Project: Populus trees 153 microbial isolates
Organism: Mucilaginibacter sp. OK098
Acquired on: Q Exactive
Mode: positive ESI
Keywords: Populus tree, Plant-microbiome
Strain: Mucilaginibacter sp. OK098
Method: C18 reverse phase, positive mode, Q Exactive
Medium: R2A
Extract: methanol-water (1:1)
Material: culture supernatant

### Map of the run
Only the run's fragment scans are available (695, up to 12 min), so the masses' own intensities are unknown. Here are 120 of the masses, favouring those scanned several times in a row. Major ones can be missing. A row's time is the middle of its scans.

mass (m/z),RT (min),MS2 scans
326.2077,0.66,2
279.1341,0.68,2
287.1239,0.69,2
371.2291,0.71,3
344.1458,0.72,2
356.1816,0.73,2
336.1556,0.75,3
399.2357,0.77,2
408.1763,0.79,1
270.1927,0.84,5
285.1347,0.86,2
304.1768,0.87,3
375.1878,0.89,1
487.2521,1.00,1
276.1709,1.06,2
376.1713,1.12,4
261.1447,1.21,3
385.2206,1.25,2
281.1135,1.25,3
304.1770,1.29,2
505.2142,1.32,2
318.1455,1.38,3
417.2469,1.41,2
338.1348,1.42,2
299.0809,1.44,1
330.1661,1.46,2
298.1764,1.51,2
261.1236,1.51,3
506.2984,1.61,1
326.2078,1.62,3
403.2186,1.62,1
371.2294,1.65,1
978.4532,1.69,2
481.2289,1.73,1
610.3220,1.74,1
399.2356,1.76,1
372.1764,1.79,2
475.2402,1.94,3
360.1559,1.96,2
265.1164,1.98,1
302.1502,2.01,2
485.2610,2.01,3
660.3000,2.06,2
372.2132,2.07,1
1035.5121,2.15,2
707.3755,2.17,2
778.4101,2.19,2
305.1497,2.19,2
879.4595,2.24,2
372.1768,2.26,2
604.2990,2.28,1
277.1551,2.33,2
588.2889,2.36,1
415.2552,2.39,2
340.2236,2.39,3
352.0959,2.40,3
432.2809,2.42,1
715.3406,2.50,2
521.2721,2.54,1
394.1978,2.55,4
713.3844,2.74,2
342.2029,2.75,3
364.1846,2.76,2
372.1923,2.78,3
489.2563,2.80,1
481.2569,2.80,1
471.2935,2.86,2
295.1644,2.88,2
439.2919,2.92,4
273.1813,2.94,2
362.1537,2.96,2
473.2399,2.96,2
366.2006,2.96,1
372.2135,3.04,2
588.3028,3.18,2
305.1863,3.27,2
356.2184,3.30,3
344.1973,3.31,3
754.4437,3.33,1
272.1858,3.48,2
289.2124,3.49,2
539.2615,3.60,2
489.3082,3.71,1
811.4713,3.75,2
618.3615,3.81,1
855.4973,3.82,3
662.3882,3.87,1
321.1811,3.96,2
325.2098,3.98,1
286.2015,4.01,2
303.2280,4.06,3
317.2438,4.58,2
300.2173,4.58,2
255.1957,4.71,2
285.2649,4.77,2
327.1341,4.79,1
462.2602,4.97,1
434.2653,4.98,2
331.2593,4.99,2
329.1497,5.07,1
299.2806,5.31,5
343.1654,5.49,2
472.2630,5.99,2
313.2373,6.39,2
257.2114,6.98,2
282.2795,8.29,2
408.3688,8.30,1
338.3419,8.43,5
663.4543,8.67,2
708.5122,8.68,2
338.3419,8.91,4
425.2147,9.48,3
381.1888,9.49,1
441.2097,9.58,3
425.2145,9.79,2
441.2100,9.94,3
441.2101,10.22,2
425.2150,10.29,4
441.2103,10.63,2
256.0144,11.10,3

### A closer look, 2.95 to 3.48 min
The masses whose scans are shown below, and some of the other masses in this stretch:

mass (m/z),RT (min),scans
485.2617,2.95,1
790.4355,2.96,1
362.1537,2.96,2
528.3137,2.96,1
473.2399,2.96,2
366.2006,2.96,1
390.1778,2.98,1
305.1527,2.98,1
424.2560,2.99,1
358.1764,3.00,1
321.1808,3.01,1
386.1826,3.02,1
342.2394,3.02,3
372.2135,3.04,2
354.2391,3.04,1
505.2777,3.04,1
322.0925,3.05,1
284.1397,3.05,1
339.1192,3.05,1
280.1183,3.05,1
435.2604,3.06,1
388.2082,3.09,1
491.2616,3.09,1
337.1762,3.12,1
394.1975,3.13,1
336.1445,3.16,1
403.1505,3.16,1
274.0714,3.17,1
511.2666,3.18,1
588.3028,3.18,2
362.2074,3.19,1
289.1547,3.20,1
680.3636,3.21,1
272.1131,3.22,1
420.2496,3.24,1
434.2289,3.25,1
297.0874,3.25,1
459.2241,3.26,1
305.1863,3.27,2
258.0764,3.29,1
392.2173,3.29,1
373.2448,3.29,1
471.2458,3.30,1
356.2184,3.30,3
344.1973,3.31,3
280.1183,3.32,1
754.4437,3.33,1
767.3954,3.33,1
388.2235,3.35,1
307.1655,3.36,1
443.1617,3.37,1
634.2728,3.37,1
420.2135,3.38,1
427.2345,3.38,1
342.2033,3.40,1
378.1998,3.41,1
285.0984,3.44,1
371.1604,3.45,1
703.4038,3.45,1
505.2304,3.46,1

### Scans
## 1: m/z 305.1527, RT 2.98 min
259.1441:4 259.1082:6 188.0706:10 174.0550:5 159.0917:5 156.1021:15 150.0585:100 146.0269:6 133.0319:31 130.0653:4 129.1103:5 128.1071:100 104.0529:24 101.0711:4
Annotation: Likely formula C13H24N2O4S ([M+H]+, ion C13H25N2O4S+). Likely class: Carboxylic acids and derivatives.
Assigned peaks: 159.0917 C10H11N2+; 156.1021 C8H14NO2+ (C5H11NO2S lost); 150.0585 C5H12NO2S+ (C8H13NO2 lost); 146.0269 C5H8NO2S+ (C8H17NO2 lost); 133.0319 C5H9O2S+ (C8H16N2O2 lost); 130.0653 C9H8N+; 128.1071 C7H14NO+ (C6H11NO3S lost); 104.0529 C4H10NS+

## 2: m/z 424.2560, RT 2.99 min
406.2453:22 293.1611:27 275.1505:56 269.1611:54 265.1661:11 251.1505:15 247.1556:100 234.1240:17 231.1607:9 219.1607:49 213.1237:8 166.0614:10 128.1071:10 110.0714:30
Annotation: Likely formula C20H33N5O5 ([M+H]+, ion C20H34N5O5+). Likely class: Polypeptides.
Assigned peaks: 406.2453 C20H32N5O4+ (H2O lost); 293.1611 C14H21N4O3+ (C6H13NO2 lost); 275.1505 C14H19N4O2+ (C6H15NO3 lost); 269.1611 C12H21N4O3+ (C8H13NO2 lost); 265.1661 C13H21N4O2+ (C7H13NO3 lost); 251.1505 C12H19N4O2+ (C8H15NO3 lost); 247.1556 C13H19N4O+ (C7H15NO4 lost); 234.1240 C12H16N3O2+ (C8H18N2O3 lost); 231.1607 C13H19N4+ (C7H15NO5 lost); 219.1607 C12H19N4+; 213.1237 C10H17N2O3+; 166.0614 C7H8N3O2+; 128.1071 C7H14NO+; 110.0714 C5H8N3+

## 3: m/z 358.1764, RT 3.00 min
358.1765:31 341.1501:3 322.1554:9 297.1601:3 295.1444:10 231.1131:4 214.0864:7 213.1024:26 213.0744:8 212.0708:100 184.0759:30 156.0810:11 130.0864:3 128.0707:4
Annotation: Best formula C19H23N3O4 as [M+H]+; not identified further.
Assigned peaks: 358.1765 precursor; 322.1554 C19H20N3O2+ (2 H2O lost); 295.1444 C18H19N2O2+ (CH5NO2 lost); 214.0864 C13H12NO2+ (C6H12N2O2 lost); 213.1024 C13H13N2O+ (C6H11NO3 lost); 212.0708 C13H10NO2+ (C6H14N2O2 lost); 184.0759 C12H10NO+ (C7H14N2O3 lost); 156.0810 C11H10N+

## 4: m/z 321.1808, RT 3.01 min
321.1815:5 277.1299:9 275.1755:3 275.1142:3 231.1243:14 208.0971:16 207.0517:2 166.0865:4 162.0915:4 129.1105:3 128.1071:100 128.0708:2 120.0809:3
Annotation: Likely formula C17H24N2O4 ([M+H]+, ion C17H25N2O4+). Likely class: Carboxylic acids and derivatives.
Assigned peaks: 321.1815 precursor; 208.0971 C11H14NO3+ (C6H11NO lost); 166.0865 C9H12NO2+ (C8H13NO2 lost); 128.1071 C7H14NO+ (C10H11NO3 lost)

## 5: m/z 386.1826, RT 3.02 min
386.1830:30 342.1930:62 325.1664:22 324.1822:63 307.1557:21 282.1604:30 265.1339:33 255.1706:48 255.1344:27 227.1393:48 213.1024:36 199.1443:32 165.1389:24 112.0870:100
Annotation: Neutral losses: CO2 to 342.1930. Low-mass fragments fit 165.1389 C10H17N2+, 112.0870 C5H10N3+. Formula candidates: C19H24N5O4+ 0.45.

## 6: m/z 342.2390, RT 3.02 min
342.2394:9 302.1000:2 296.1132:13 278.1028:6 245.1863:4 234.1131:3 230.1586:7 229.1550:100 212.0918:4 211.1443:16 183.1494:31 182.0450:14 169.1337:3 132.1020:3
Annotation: diprotin A, CCC(C)C(N)C(=O)N1CCCC1C(=O)NC(C(=O)O)C(C)CC or a close isomer (C17H31N3O4, [M+H]+).
Assigned peaks: 342.2394 precursor; 229.1550 C11H21N2O3+ (C6H11NO lost); 211.1443 C11H19N2O2+ (C6H13NO2 lost); 183.1494 C10H19N2O+ (C7H13NO3 lost); 182.0450 C8H8NO4+
Ranked candidates for C17H31N3O4 [M+H]+: diprotin A, CCC(C)C(N)C(=O)N1CCCC1C(=O)NC(C(=O)O)C(C)CC 0.39; Ile-Pro-Leu, CCC(C)C(N)C(=O)N1CCCC1C(=O)NC(CC(C)C)C(=O)O 0.06; Leu-Pro-Ile, CCC(C)C(NC(=O)C1CCCN1C(=O)C(N)CC(C)C)C(=O)O 0.05; none of these 0.50

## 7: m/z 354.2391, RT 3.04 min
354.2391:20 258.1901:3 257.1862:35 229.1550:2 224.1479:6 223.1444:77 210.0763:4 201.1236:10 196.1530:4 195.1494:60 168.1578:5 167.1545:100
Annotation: Likely formula C18H31N3O4 ([M+H]+, ion C18H32N3O4+). Likely class: Carboxylic acids and derivatives.
Assigned peaks: 354.2391 precursor; 257.1862 C13H25N2O3+ (C5H7NO lost); 223.1444 C12H19N2O2+ (C6H13NO2 lost); 201.1236 C9H17N2O3+ (C9H15NO lost); 195.1494 C11H19N2O+ (C7H13NO3 lost); 167.1545 C10H19N2+ (C8H13NO4 lost)

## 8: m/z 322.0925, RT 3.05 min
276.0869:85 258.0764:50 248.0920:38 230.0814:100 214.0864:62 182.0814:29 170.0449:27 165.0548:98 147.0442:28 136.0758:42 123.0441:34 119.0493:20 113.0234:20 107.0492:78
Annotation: The ion is C15H16NO7+. Likely class: Carboxylic acids and derivatives.
Assigned peaks: 276.0869 C14H14NO5+ (CH2O2 lost); 258.0764 C14H12NO4+ (CH2O2 + H2O lost); 248.0920 C13H14NO4+ (C2H2O3 lost); 230.0814 C13H12NO3+ (C2H4O4 lost); 214.0864 C13H12NO2+ (C2H4O5 lost); 182.0814 C9H12NO3+ (C6H4O4 lost); 170.0449 C7H8NO4+ (C8H8O3 lost); 165.0548 C9H9O3+ (C6H7NO4 lost); 147.0442 C9H7O2+ (C6H9NO5 lost); 136.0758 C8H10NO+ (C7H6O6 lost); 123.0441 C7H7O2+ (C8H9NO5 lost); 119.0493 C8H7O+; 113.0234 C5H5O3+; 107.0492 C7H7O+

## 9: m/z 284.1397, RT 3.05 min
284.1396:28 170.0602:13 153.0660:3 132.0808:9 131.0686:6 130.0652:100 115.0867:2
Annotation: Neutral formula C16H17N3O2 ([M+H]+); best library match cyclo(L-Trp-L-Pro), SMILES O=C1NC(Cc2c[nH]c3ccccc23)C(=O)N2CCCC12. Compound class: Organic acids and derivatives / Carboxylic acids and derivatives.
Assigned peaks: 284.1396 precursor; 170.0602 C11H8NO+ (C5H10N2O lost); 153.0660 C7H9N2O2+ (C9H9N lost); 132.0808 C9H10N+ (C7H8N2O2 lost); 130.0652 C9H8N+ indolylmethyl (quinolinium); 115.0867 C5H11N2O+ (C11H7NO lost)

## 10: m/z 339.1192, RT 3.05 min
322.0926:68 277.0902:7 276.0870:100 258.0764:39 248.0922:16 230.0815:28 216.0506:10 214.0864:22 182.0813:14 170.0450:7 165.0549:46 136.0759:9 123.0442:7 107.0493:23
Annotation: The ion is C15H19N2O7+. Likely class: Carboxylic acids and derivatives.
Assigned peaks: 322.0926 C15H16NO7+ (NH3 lost); 276.0870 C14H14NO5+ (CH5NO2 lost); 258.0764 C14H12NO4+; 248.0922 C13H14NO4+ (C2H5NO3 lost); 230.0815 C13H12NO3+ (C2H7NO4 lost); 216.0506 C8H10NO6+ (C7H9NO lost); 214.0864 C13H12NO2+ (C2H7NO5 lost); 182.0813 C9H12NO3+ (C6H7NO4 lost); 170.0450 C7H8NO4+ (C8H11NO3 lost); 165.0549 C9H9O3+ (C6H10N2O4 lost); 136.0759 C8H10NO+; 123.0442 C7H7O2+; 107.0493 C7H7O+

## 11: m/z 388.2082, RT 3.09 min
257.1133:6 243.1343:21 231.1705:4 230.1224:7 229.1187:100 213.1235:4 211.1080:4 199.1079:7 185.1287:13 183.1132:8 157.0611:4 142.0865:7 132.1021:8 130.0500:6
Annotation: Likely formula C17H29N3O7 ([M+H]+, ion C17H30N3O7+).
Assigned peaks: 257.1133 C11H17N2O5+ (C6H13NO2 lost); 243.1343 C11H19N2O4+ (C6H11NO3 lost); 229.1187 C10H17N2O4+ (C7H13NO3 lost); 199.1079 C9H15N2O3+ (C8H15NO4 lost); 185.1287 C9H17N2O2+; 183.1132 C9H15N2O2+; 157.0611 C6H9N2O3+; 142.0865 C7H12NO2+; 132.1021 C6H14NO2+; 130.0500 C5H8NO3+

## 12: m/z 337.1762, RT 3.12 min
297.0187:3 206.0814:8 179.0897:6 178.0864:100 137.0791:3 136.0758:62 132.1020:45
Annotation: Likely formula C17H24N2O5 ([M+H]+, ion C17H25N2O5+). Likely class: Carboxylic acids and derivatives.
Assigned peaks: 206.0814 C11H12NO3+ (C6H13NO2 lost); 178.0864 C10H12NO2+ (C7H13NO3 lost); 136.0758 C8H10NO+; 132.1020 C6H14NO2+

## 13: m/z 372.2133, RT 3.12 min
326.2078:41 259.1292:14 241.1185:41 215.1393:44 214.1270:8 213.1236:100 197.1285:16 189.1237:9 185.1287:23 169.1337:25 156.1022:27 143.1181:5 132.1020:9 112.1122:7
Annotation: Likely formula C17H29N3O6 ([M+H]+, ion C17H30N3O6+). Likely class: Carboxylic acids and derivatives.
Assigned peaks: 326.2078 C16H28N3O4+ (CH2O2 lost); 259.1292 C11H19N2O5+ (C6H11NO lost); 241.1185 C11H17N2O4+ (C6H13NO2 lost); 215.1393 C10H19N2O3+ (C7H11NO3 lost); 213.1236 C10H17N2O3+ (C7H13NO3 lost); 197.1285 C10H17N2O2+ (C7H13NO4 lost); 189.1237 C8H17N2O3+ (C9H13NO3 lost); 185.1287 C9H17N2O2+ (C8H13NO4 lost); 169.1337 C9H17N2O+; 156.1022 C8H14NO2+; 143.1181 C7H15N2O+; 132.1020 C6H14NO2+; 112.1122 C7H14N+

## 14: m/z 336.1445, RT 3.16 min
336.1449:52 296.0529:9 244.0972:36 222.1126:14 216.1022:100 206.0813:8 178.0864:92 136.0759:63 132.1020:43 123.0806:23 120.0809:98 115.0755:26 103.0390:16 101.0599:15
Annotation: The ion is C17H22NO6+.
Assigned peaks: 336.1449 precursor; 244.0972 C14H14NO3+ (C3H8O3 lost); 222.1126 C12H16NO3+ (C5H6O3 lost); 216.1022 C13H14NO2+ (C4H8O4 lost); 206.0813 C11H12NO3+ (C6H10O3 lost); 178.0864 C10H12NO2+ (C7H10O4 lost); 136.0759 C8H10NO+; 132.1020 C6H14NO2+; 123.0806 C8H11O+; 120.0809 C8H10N+; 115.0755 C6H11O2+; 103.0390 C4H7O3+; 101.0599 C5H9O2+

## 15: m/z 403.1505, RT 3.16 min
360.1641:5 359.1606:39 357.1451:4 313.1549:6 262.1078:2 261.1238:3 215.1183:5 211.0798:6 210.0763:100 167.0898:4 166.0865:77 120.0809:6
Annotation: Likely formula C20H22N2O7 ([M+H]+, ion C20H23N2O7+). Likely class: Carboxylic acids and derivatives.
Assigned peaks: 359.1606 C19H23N2O5+ (CO2 lost); 313.1549 C18H21N2O3+ (C2H2O4 lost); 215.1183 C13H15N2O+ (C7H8O6 lost); 210.0763 C10H12NO4+ (C10H11NO3 lost); 166.0865 C9H12NO2+; 120.0809 C8H10N+

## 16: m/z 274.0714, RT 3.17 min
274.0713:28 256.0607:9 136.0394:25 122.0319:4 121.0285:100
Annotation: Likely formula C14H11NO5 ([M+H]+, ion C14H12NO5+). Likely class: Benzene and substituted derivatives.
Assigned peaks: 274.0713 precursor; 256.0607 C14H10NO4+ (H2O lost); 136.0394 C7H6NO2+ (C7H6O3 lost); 121.0285 C7H5O2+ (C7H7NO3 lost)
Ranked candidates for C14H11NO5 [M+H]+: Melandrin, O=C(Nc1ccc(O)cc1C(=O)O)c1ccc(O)cc1 0.08; O=C(Nc1cc(O)ccc1C(=O)O)c1ccccc1O 0.05; none of these 0.87

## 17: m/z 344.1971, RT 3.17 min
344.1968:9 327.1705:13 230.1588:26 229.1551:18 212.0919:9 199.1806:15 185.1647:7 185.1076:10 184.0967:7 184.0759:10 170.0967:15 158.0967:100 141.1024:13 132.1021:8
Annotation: Likely formula C19H25N3O3 ([M+H]+, ion C19H26N3O3+).
Assigned peaks: 344.1968 precursor; 327.1705 C19H23N2O3+ (NH3 lost); 229.1551 C11H21N2O3+ (C8H5N lost); 185.1647 C10H21N2O+ (C9H5NO2 lost); 185.1076 C12H13N2+ (C7H13NO3 lost); 184.0967 C9H14NO3+ (C10H12N2 lost); 184.0759 C12H10NO+ (C7H16N2O2 lost); 170.0967 C12H12N+ (C7H14N2O3 lost); 158.0967 C11H12N+ (C8H14N2O3 lost); 141.1024 C7H13N2O+; 132.1021 C6H14NO2+
Ranked candidates for C19H25N3O3 [M+H]+: CCC(C)C(NC(=O)C1Cc2c([nH]c3ccccc23)C(C)N1)C(=O)O (in silico) 0.11; CC(C)CC(NC(=O)C1Cc2c([nH]c3ccccc23)C(C)N1)C(=O)O (in silico) 0.03; none of these 0.86

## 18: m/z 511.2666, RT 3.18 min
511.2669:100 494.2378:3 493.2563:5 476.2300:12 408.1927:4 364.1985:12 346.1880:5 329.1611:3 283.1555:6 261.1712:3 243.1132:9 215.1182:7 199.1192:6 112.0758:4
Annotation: Likely formula C26H34N6O5 ([M+H]+, ion C26H35N6O5+). Likely class: Polypeptides.
Assigned peaks: 511.2669 precursor; 493.2563 C26H33N6O4+ (H2O lost); 476.2300 C26H30N5O4+ (H2O + NH3 lost); 408.1927 C23H26N3O4+ (C3H9N3O lost); 364.1985 C17H26N5O4+ (C9H9NO lost); 346.1880 C17H24N5O3+ (C9H11NO2 lost); 329.1611 C17H21N4O3+ (C9H14N2O2 lost); 283.1555 C16H19N4O+; 261.1712 C14H21N4O+; 243.1132 C14H15N2O2+; 215.1182 C13H15N2O+; 199.1192 C8H15N4O2+; 112.0758 C6H10NO+

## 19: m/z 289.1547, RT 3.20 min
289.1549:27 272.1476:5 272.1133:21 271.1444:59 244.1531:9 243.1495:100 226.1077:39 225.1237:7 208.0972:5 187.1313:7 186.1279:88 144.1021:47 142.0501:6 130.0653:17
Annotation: Likely formula C16H20N2O3 ([M+H]+, ion C16H21N2O3+). Likely class: Carboxylic acids and derivatives.
Assigned peaks: 289.1549 precursor; 271.1444 C16H19N2O2+ (H2O lost); 243.1495 C15H19N2O+ (CH2O2 lost); 225.1237 C11H17N2O3+ (C5H4 lost); 208.0972 C11H14NO3+ (C5H7N lost); 186.1279 C13H16N+ (C3H5NO3 lost); 144.1021 C7H14NO2+ (C9H7NO lost); 142.0501 C6H8NO3+ (C10H13N lost); 130.0653 C9H8N+ (C7H13NO3 lost)

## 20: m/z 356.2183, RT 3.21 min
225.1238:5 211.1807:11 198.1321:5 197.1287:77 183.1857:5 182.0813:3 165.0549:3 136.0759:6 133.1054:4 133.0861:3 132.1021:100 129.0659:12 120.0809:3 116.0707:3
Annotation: Likely formula C17H29N3O5 ([M+H]+, ion C17H30N3O5+).
Assigned peaks: 225.1238 C11H17N2O3+ (C6H13NO2 lost); 211.1807 C12H23N2O+ (C5H7NO4 lost); 197.1287 C10H17N2O2+ (C7H13NO3 lost); 183.1857 C11H23N2+ (C6H7NO5 lost); 136.0759 C8H10NO+; 132.1021 C6H14NO2+; 129.0659 C5H9N2O2+

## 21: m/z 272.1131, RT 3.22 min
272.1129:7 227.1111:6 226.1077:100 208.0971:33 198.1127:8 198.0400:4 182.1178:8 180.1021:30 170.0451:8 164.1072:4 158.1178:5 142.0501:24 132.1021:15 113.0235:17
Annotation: The ion is C12H18NO6+. Likely class: Carboxylic acids and derivatives.
Assigned peaks: 272.1129 precursor; 226.1077 C11H16NO4+ (CH2O2 lost); 208.0971 C11H14NO3+ (CH2O2 + H2O lost); 198.1127 C10H16NO3+ (C2H2O3 lost); 182.1178 C10H16NO2+ (C2H2O4 lost); 180.1021 C10H14NO2+ (C2H4O4 lost); 170.0451 C7H8NO4+ (C5H10O2 lost); 164.1072 C10H14NO+ (C2H4O5 lost); 158.1178 C8H16NO2+ (C4H2O4 lost); 142.0501 C6H8NO3+ (C6H10O3 lost); 132.1021 C6H14NO2+ (C6H4O4 lost); 113.0235 C5H5O3+ (C7H13NO3 lost)

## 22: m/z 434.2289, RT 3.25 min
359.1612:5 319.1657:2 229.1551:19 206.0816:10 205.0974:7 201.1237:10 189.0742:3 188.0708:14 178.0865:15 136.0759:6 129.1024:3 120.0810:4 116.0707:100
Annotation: Likely formula C22H31N3O6 ([M+H]+, ion C22H32N3O6+). Likely class: Carboxylic acids and derivatives.
Assigned peaks: 359.1612 C19H23N2O5+ (C3H9NO lost); 229.1551 C11H21N2O3+; 206.0816 C11H12NO3+; 205.0974 C11H13N2O2+; 201.1237 C9H17N2O3+; 188.0708 C11H10NO2+; 178.0865 C10H12NO2+; 136.0759 C8H10NO+; 120.0810 C8H10N+; 116.0707 C5H10NO2+

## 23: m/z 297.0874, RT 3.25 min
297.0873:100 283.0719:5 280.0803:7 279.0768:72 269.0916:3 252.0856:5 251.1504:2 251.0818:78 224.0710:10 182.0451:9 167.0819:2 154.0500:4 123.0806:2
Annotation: Likely formula C16H12N2O4 ([M+H]+, ion C16H13N2O4+).
Assigned peaks: 297.0873 precursor; 283.0719 C15H11N2O4+ (CH2 lost); 279.0768 C16H11N2O3+ (H2O lost); 251.0818 C15H11N2O2+ (CH2O2 lost); 224.0710 C14H10NO2+ (C2H3NO2 lost); 182.0451 C8H8NO4+ (C8H5N lost); 154.0500 C7H8NO3+ (C9H5NO lost)

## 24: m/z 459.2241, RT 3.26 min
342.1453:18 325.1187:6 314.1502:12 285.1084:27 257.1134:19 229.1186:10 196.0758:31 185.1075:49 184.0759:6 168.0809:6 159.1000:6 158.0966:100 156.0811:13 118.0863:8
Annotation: Likely formula C23H30N4O6 ([M+H]+, ion C23H31N4O6+). Likely class: Carboxylic acids and derivatives.
Assigned peaks: 342.1453 C18H20N3O4+ (C5H11NO2 lost); 325.1187 C18H17N2O4+ (C5H14N2O2 lost); 314.1502 C17H20N3O3+ (C6H11NO3 lost); 285.1084 C12H17N2O6+ (C11H14N2 lost); 257.1134 C11H17N2O5+; 229.1186 C10H17N2O4+; 196.0758 C13H10NO+; 185.1075 C12H13N2+; 184.0759 C12H10NO+; 168.0809 C12H10N+; 158.0966 C11H12N+; 156.0811 C11H10N+; 118.0863 C5H12NO2+

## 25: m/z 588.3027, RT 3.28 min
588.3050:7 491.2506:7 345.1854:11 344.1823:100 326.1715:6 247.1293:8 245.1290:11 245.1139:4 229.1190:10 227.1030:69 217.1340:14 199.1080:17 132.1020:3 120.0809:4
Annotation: Likely formula C29H41N5O8 ([M+H]+, ion C29H42N5O8+). Likely class: Polypeptides.
Assigned peaks: 588.3050 precursor; 491.2506 C24H35N4O7+ (C5H7NO lost); 344.1823 C15H26N3O6+; 326.1715 C15H24N3O5+; 247.1293 C10H19N2O5+; 245.1290 C14H17N2O2+; 245.1139 C10H17N2O5+; 229.1190 C10H17N2O4+; 227.1030 C10H15N2O4+; 217.1340 C13H17N2O+; 199.1080 C9H15N2O3+; 120.0809 C8H10N+

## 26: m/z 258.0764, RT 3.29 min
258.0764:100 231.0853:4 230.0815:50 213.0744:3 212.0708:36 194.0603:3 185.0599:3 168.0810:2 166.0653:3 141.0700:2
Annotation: Likely formula C14H11NO4 ([M+H]+, ion C14H12NO4+).
Assigned peaks: 258.0764 precursor; 230.0815 C13H12NO3+ (CO lost); 212.0708 C13H10NO2+ (CH2O2 lost); 194.0603 C13H8NO+ (CH2O2 + H2O lost); 185.0599 C12H9O2+ (C2H3NO2 lost); 166.0653 C12H8N+ (C2H4O4 lost); 141.0700 C11H9+ (C3H3NO4 lost)

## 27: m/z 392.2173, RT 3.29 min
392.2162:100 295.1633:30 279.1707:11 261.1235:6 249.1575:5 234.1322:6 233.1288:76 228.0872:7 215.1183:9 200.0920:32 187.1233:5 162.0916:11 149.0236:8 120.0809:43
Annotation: Likely formula C20H29N3O5 ([M+H]+, ion C20H30N3O5+).
Assigned peaks: 392.2162 precursor; 279.1707 C15H23N2O3+ (C5H7NO2 lost); 261.1235 C14H17N2O3+ (C6H13NO2 lost); 233.1288 C13H17N2O2+ (C7H13NO3 lost); 228.0872 C10H14NO5+ (C10H16N2 lost); 215.1183 C13H15N2O+ (C7H15NO4 lost); 200.0920 C9H14NO4+ (C11H16N2O lost); 187.1233 C12H15N2+; 162.0916 C10H12NO+; 149.0236 C8H5O3+; 120.0809 C8H10N+

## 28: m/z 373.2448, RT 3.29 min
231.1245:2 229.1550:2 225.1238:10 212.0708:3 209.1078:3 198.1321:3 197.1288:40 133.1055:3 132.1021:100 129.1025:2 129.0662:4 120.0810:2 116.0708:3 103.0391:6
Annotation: Comes out with scan 20, and together they fit one molecule, C17H29N3O5, as [M+H]+ there and [M+NH4]+ here. The ion is then C17H33N4O5+.
Assigned peaks: 225.1238 C11H17N2O3+ (C6H16N2O2 lost); 197.1288 C10H17N2O2+ (C7H16N2O3 lost); 132.1021 C6H14NO2+; 129.0662 C5H9N2O2+; 103.0391 C4H7O3+

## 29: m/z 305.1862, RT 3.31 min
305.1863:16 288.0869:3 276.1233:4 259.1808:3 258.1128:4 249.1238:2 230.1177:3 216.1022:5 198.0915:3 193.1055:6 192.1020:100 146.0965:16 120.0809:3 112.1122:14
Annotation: Likely formula C17H24N2O3 ([M+H]+, ion C17H25N2O3+). Likely class: Carboxylic acids and derivatives.
Assigned peaks: 305.1863 precursor; 216.1022 C13H14NO2+ (C4H11NO lost); 192.1020 C11H14NO2+ (C6H11NO lost); 146.0965 C10H12N+ (C7H13NO3 lost); 112.1122 C7H14N+ (C10H11NO3 lost)

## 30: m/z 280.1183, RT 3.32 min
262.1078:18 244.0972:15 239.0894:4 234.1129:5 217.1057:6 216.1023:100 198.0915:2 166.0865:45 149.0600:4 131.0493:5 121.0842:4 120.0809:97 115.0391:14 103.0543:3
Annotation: Likely formula C14H17NO5 ([M+H]+, ion C14H18NO5+). Likely class: Carboxylic acids and derivatives.
Assigned peaks: 262.1078 C14H16NO4+ (H2O lost); 244.0972 C14H14NO3+ (2 H2O lost); 234.1129 C13H16NO3+ (CH2O2 lost); 216.1023 C13H14NO2+ (CH2O2 + H2O lost); 166.0865 C9H12NO2+ (C5H6O3 lost); 131.0493 C9H7O+ (C5H11NO4 lost); 120.0809 C8H10N+ (C6H8O5 lost); 115.0391 C5H7O3+ (C9H11NO2 lost)
Ranked candidates for C14H17NO5 [M+H]+: 5-[[(1S)-1-carboxy-2-phenylethyl]amino]-5-oxopentanoic acid, O=C(O)CCCC(=O)NC(Cc1ccccc1)C(=O)O 0.14; CC(CC(=O)NC(Cc1ccccc1)C(=O)O)C(=O)O (in silico) 0.04; CC(CC(=O)O)C(=O)NC(Cc1ccccc1)C(=O)O (in silico) 0.04; none of these 0.78

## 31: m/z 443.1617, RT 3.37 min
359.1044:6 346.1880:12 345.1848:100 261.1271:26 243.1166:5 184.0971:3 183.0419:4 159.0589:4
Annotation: Likely formula C16H31N2O8PS ([M+H]+, ion C16H32N2O8PS+). Likely class: Carboxylic acids and derivatives.
Assigned peaks: 359.1044 C11H24N2O7PS+ (C5H8O lost); 345.1848 C16H29N2O4S+ (H3PO4 lost); 261.1271 C11H21N2O3S+ (C5H11O5P lost); 243.1166 C11H19N2O2S+; 159.0589 C6H11N2OS+
Ranked candidates for C16H31N2O8PS [M+H]+: CCCCC(=O)SCCNC(=O)CCNC(=O)C(O)C(C)(C)COP(=O)(O)O (in silico) 0.13; CC(C)CC(=O)SCCNC(=O)CCNC(=O)C(O)C(C)(C)COP(=O)(O)O (in silico) 0.06; none of these 0.81

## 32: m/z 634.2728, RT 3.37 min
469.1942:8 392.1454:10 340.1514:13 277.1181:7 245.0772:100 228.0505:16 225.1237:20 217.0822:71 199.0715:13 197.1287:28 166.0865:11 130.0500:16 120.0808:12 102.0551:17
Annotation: Likely formula C29H39N5O11 ([M+H]+, ion C29H40N5O11+). Likely class: Polypeptides.
Assigned peaks: 469.1942 C20H29N4O9+ (C9H11NO2 lost); 392.1454 C18H22N3O7+; 340.1514 C15H22N3O6+; 277.1181 C14H17N2O4+; 245.0772 C9H13N2O6+; 228.0505 C9H10NO6+; 225.1237 C11H17N2O3+; 217.0822 C8H13N2O5+; 199.0715 C8H11N2O4+; 197.1287 C10H17N2O2+; 166.0865 C9H12NO2+; 130.0500 C5H8NO3+; 120.0808 C8H10N+; 102.0551 C4H8NO2+

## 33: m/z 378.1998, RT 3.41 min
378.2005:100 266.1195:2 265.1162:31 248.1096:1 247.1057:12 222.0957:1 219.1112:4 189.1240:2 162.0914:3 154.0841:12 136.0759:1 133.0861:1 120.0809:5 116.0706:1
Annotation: Likely formula C17H29N3O5 ([M+Na]+, ion C17H29N3NaO5+).
Assigned peaks: 378.2005 precursor; 265.1162 C11H18N2NaO4+ (C6H11NO lost); 247.1057 C11H16N2NaO3+ (C6H13NO2 lost); 219.1112 C10H16N2NaO2+ (C7H13NO3 lost); 189.1240 C8H17N2O3+ (C9H12NNaO2 lost); 162.0914 C10H12NO+; 154.0841 C6H13NNaO2+; 120.0809 C8H10N+
Ranked candidates for C17H29N3O5 [M+Na]+: CC(C)CC(NC(=O)C(CC(C)C)NC(=O)C1CCC(=O)N1)C(=O)O (in silico) 0.05; CCC(C)C(NC(=O)C1CCC(=O)N1)C(=O)NC(CC(C)C)C(=O)O (in silico) 0.04; CCC(C)C(NC(=O)C(NC(=O)C1CCC(=O)N1)C(C)CC)C(=O)O (in silico) 0.03; CCC(C)C(NC(=O)C(CC(C)C)NC(=O)C1CCC(=O)N1)C(=O)O (in silico) 0.03; none of these 0.85

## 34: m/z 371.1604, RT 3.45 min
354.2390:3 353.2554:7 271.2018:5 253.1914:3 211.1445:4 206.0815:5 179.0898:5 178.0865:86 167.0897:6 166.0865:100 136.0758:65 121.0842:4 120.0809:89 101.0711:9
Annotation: Likely formula C20H22N2O5 ([M+H]+, ion C20H23N2O5+). Likely class: Carboxylic acids and derivatives.
Assigned peaks: 206.0815 C11H12NO3+ (C9H11NO2 lost); 178.0865 C10H12NO2+ (C10H11NO3 lost); 166.0865 C9H12NO2+; 136.0758 C8H10NO+; 120.0809 C8H10N+; 101.0711 C4H9N2O+
Ranked candidates for C20H22N2O5 [M+H]+: CC(=O)NC(Cc1ccc(O)cc1)C(=O)NC(Cc1ccccc1)C(=O)O (in silico) 0.17; CC(=O)NC(Cc1ccccc1)C(=O)NC(Cc1ccc(O)cc1)C(=O)O 0.04; none of these 0.79

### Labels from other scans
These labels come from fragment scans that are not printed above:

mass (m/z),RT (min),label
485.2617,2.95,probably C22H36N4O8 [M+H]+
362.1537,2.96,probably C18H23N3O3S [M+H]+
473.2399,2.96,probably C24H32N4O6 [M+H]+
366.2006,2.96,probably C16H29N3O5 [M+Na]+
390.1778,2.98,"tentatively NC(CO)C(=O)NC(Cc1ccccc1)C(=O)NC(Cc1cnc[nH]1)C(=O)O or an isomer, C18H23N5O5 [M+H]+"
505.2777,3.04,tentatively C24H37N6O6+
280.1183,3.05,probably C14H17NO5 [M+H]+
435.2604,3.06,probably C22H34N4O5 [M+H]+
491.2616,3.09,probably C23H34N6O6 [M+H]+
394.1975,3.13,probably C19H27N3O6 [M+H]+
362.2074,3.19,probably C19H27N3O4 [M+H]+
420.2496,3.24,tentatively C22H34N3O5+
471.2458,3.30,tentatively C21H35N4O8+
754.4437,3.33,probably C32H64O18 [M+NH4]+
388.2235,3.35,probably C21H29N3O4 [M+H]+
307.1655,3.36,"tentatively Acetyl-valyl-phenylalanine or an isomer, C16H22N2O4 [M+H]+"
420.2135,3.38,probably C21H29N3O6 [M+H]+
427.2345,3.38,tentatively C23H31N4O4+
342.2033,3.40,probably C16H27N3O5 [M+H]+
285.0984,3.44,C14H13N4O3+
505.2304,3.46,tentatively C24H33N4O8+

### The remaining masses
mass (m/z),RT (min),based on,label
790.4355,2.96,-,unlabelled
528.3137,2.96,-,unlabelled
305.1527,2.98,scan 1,probably C13H24N2O4S [M+H]+
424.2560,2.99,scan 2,probably C20H33N5O5 [M+H]+
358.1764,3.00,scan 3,probably C19H23N3O4 [M+H]+
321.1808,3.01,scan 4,probably C17H24N2O4 [M+H]+
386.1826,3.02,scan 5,unlabelled
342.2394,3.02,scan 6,"diprotin A or an isomer, C17H31N3O4 [M+H]+"
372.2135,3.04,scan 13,probably C17H29N3O6 [M+H]+
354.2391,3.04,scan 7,probably C18H31N3O4 [M+H]+
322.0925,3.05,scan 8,C15H16NO7+
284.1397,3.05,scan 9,"putatively cyclo(L-Trp-L-Pro), C16H17N3O2 [M+H]+"
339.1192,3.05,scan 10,C15H19N2O7+
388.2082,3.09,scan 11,probably C17H29N3O7 [M+H]+
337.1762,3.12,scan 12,probably C17H24N2O5 [M+H]+
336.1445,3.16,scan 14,C17H22NO6+
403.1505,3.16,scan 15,probably C20H22N2O7 [M+H]+
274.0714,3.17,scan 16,probably C14H11NO5 [M+H]+
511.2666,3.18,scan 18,probably C26H34N6O5 [M+H]+
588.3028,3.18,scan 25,probably C29H41N5O8 [M+H]+
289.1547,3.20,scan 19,probably C16H20N2O3 [M+H]+
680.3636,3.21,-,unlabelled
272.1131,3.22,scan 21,C12H18NO6+
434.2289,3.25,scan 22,probably C22H31N3O6 [M+H]+
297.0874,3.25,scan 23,probably C16H12N2O4 [M+H]+
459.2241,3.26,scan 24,probably C23H30N4O6 [M+H]+
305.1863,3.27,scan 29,probably C17H24N2O3 [M+H]+
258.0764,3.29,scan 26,probably C14H11NO4 [M+H]+
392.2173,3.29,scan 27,probably C20H29N3O5 [M+H]+
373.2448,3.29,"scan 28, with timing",probably [M+NH4]+ of the molecule that gives 356.2184 (C17H29N3O5)
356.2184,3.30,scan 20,probably C17H29N3O5 [M+H]+
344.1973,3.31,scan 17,probably C19H25N3O3 [M+H]+
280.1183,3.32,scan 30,probably C14H17NO5 [M+H]+
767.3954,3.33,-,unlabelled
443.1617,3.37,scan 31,probably C16H31N2O8PS [M+H]+
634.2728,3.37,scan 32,probably C29H39N5O11 [M+H]+
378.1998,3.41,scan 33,probably C17H29N3O5 [M+Na]+
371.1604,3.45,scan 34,probably C20H22N2O5 [M+H]+
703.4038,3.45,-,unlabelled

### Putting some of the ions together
- At 3.30 min, 2 masses probably come from one molecule, C17H29N3O5: 356.2184 [M+H]+ and 373.2448 [M+NH4]+.